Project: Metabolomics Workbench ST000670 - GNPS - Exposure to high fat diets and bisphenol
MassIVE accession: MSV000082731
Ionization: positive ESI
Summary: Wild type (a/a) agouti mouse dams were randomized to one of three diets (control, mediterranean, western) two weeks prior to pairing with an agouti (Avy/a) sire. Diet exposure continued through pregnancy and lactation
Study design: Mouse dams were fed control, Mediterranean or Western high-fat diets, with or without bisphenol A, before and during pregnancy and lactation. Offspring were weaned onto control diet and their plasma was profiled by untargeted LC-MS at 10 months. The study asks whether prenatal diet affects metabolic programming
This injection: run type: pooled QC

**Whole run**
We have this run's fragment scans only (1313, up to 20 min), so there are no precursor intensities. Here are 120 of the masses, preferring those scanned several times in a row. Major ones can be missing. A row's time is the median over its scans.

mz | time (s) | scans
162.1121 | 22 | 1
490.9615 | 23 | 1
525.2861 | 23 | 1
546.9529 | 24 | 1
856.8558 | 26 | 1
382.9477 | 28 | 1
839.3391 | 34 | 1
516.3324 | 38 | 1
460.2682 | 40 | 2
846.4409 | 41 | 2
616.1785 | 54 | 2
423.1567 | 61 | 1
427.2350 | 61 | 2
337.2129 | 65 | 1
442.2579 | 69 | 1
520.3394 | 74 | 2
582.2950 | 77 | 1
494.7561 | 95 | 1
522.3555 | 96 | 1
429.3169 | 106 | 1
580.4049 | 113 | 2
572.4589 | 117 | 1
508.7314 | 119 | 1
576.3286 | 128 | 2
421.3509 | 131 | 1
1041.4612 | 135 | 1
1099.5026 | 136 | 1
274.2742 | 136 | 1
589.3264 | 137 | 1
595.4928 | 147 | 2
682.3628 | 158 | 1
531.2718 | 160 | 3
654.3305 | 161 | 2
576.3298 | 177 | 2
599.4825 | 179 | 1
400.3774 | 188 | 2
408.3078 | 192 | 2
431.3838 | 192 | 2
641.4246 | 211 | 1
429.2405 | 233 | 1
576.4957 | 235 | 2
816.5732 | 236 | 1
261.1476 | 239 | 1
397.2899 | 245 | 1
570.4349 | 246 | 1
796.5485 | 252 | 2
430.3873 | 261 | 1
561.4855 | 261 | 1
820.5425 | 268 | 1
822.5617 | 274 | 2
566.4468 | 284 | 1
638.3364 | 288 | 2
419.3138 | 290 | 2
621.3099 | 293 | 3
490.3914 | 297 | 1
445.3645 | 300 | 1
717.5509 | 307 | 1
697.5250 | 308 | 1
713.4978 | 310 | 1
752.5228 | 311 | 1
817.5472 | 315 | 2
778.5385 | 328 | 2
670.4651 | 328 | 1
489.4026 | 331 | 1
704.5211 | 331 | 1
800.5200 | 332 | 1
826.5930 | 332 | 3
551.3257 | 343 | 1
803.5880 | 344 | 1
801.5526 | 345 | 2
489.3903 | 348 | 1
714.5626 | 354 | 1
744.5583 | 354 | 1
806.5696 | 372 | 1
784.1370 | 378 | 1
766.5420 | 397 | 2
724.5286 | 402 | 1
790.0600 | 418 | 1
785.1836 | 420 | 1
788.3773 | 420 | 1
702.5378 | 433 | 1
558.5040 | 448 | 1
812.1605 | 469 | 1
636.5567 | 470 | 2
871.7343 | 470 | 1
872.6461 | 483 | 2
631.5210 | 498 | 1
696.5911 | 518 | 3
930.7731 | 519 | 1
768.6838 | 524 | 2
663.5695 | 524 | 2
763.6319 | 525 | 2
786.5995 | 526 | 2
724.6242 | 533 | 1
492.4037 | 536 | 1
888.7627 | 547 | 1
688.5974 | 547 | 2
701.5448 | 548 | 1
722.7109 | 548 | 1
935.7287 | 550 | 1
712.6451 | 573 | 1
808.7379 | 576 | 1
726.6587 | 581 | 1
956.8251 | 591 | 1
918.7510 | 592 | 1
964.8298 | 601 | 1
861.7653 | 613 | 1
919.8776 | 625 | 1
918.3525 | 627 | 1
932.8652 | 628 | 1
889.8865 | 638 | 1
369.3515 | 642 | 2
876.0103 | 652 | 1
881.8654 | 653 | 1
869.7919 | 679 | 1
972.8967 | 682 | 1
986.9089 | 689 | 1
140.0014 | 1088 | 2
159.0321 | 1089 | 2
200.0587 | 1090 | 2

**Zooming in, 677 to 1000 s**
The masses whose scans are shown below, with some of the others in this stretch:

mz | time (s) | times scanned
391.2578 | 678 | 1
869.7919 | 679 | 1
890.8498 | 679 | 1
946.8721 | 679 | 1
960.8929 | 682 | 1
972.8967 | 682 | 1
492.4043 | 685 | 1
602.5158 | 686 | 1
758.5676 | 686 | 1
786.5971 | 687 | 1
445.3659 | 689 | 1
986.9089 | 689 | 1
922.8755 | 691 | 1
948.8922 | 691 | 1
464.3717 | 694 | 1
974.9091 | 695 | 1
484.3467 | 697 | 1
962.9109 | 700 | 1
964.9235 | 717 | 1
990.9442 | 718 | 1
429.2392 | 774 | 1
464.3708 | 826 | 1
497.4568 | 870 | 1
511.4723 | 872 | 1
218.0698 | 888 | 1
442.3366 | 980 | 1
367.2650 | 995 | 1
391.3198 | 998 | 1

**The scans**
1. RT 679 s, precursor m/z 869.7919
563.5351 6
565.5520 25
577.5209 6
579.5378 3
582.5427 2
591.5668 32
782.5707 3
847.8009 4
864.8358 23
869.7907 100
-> Best ion formula, uncertain: C55H106NaO5+.
Fragment ions: 869.7907 C55H106NaO5+ precursor | 591.5668 C37H76NaO3+ | 579.5378 C37H71O4+ | 565.5520 C37H73O3+ | 563.5351 C35H72NaO3+

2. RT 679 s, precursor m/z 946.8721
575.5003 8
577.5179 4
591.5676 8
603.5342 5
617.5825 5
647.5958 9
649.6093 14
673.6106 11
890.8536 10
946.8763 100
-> Ion formula C60H116NO6+; adduct and structure open. (p = 1.00). Likely class: Glycerolipids.
Fragment ions: 946.8763 C60H116NO6+ precursor | 890.8536 C57H112NO5+ (loss of C3H4O) | 673.6106 C44H81O4+ | 649.6093 C42H81O4+ | 647.5958 C42H79O4+ | 603.5342 C39H71O4+ | 591.5676 C39H75O3+ | 577.5179 C37H69O4+ | 575.5003 C37H67O4+

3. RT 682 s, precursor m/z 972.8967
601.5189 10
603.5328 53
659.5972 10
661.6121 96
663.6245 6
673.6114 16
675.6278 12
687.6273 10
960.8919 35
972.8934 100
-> Best ion formula, uncertain: C62H118NO6+. (p = 0.78). Likely class: Glycerolipids.
Fragment ions: 972.8934 C62H118NO6+ precursor | 687.6273 C45H83O4+ | 675.6278 C44H83O4+ | 673.6114 C44H81O4+ | 663.6245 C43H83O4+ | 661.6121 C43H81O4+ | 659.5972 C43H79O4+ | 603.5328 C39H71O4+ | 601.5189 C39H69O4+

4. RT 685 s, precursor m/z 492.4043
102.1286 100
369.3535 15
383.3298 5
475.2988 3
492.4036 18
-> Best ion formula, uncertain: C30H54NO4+. This scan alone may not settle the call. (p = 0.72).
Fragment ions: 492.4036 C30H54NO4+ precursor | 383.3298 C27H43O+ | 369.3535 C27H45+ (loss of C3H9NO4) | 102.1286 C6H16N+

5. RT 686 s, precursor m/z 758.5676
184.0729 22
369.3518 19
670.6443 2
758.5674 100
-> Lipid PC 34:2 (C42H80NO8P, [M+H]+); chains and positions are not fixed. (p = 0.91).
Fragment ions: 758.5674 C42H81NO8P+ precursor | 369.3518 C27H45+ | 184.0729 C5H15NO4P+

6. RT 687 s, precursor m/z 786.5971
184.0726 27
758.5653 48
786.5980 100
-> Best ion formula, uncertain: C44H85NO8P+. (p = 0.82). Likely class: Glycerophospholipids.
Fragment ions: 786.5980 C44H85NO8P+ precursor | 758.5653 C42H81NO8P+ (loss of C2H4) | 184.0726 C5H15NO4P+

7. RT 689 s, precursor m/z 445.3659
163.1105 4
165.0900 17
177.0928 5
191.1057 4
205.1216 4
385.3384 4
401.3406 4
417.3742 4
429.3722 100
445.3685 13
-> Best ion formula, uncertain: C29H49O3+. This scan alone may not settle the call.

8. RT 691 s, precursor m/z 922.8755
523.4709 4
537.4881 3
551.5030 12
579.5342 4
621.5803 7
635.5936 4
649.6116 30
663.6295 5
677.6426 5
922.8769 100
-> [M+NH4]+ of TG 55:0, C58H112O6 (rule-based lipid annotation). Sum composition; the individual chains are not resolved.
Fragment ions: 922.8769 C58H116NO6+ precursor | 677.6426 C44H85O4+ | 663.6295 C43H83O4+ | 649.6116 C42H81O4+ | 635.5936 C41H79O4+ | 621.5803 C40H77O4+ | 579.5342 C37H71O4+ | 551.5030 C35H67O4+ | 537.4881 C34H65O4+ | 523.4709 C33H63O4+

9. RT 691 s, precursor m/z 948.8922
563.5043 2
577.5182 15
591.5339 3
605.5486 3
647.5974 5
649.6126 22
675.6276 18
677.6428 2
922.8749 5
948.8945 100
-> Ion formula C60H118NO6+; adduct and structure open. (p = 1.00). Likely class: Glycerolipids.
Fragment ions: 948.8945 C60H118NO6+ precursor | 922.8749 C58H116NO6+ (loss of C2H2) | 677.6428 C44H85O4+ | 675.6276 C44H83O4+ | 649.6126 C42H81O4+ | 647.5974 C42H79O4+ | 605.5486 C39H73O4+ | 591.5339 C38H71O4+ | 577.5182 C37H69O4+ | 563.5043 C36H67O4+

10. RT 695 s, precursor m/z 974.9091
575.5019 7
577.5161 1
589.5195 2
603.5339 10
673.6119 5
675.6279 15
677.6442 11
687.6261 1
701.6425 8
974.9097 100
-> triacylglycerol; TG 59:2; C62H116O6; [M+NH4]+. Sum composition; the individual chains are not resolved.
Fragment ions: 974.9097 C62H120NO6+ precursor | 701.6425 C46H85O4+ | 687.6261 C45H83O4+ | 677.6442 C44H85O4+ | 675.6279 C44H83O4+ | 673.6119 C44H81O4+ | 603.5339 C39H71O4+ | 589.5195 C38H69O4+ | 577.5161 C37H69O4+ | 575.5019 C37H67O4+

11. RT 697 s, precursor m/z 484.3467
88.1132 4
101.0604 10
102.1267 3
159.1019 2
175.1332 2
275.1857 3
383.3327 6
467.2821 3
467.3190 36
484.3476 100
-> Formula candidates: C27H50NO4S+, score 0.61. Assuming C27H50NO4S+: assigned ions: 467.3190 C27H47O4S+, 175.1332 C9H19O3+, 159.1019 C8H15O3+, 101.0604 C5H9O2+. Losses from the precursor: NH3 to 467.3190.

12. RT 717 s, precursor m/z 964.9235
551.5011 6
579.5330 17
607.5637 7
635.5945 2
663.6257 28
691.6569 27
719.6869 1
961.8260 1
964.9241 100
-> triacylglycerol; TG 58:0; C61H118O6; [M+NH4]+. Only the total of carbons and double bonds is known.
Fragment ions: 964.9241 C61H122NO6+ precursor | 691.6569 C45H87O4+ | 663.6257 C43H83O4+ | 635.5945 C41H79O4+ | 607.5637 C39H75O4+ | 579.5330 C37H71O4+ | 551.5011 C35H67O4+

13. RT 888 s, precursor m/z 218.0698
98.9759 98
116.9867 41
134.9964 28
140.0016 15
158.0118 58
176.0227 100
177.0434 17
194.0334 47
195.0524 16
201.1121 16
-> Reads as calcium adduct ion (CaC7H16NO4+). (p = 0.69)

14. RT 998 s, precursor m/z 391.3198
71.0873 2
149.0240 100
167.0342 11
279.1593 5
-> Best ion formula, uncertain: C25H43O3+. This spectrum alone may not be enough to confirm it.

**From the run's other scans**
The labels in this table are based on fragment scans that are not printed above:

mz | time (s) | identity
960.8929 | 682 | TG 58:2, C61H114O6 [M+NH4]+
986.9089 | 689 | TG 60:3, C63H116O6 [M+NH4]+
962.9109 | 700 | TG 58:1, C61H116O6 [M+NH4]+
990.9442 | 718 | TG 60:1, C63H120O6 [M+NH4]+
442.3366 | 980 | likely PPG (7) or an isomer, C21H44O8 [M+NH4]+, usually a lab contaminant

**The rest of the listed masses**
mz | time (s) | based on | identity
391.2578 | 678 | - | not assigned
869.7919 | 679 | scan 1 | tentatively C55H106NaO5+
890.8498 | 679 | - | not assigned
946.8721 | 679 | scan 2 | C60H116NO6+
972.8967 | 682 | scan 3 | tentatively C62H118NO6+
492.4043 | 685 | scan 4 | tentatively C30H54NO4+
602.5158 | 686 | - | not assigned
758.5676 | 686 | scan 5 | PC 34:2, C42H80NO8P [M+H]+
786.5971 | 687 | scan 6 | tentatively C44H85NO8P+
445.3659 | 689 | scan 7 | tentatively C29H49O3+
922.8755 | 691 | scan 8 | TG 55:0, C58H112O6 [M+NH4]+
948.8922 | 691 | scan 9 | C60H118NO6+
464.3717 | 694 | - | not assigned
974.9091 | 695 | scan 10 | TG 59:2, C62H116O6 [M+NH4]+
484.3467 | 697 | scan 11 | not assigned
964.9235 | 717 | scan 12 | TG 58:0, C61H118O6 [M+NH4]+
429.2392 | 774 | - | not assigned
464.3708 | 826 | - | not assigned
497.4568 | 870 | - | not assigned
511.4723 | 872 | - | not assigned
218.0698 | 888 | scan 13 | probably a calcium adduct ion
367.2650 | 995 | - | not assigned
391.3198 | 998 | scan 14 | tentatively C25H43O3+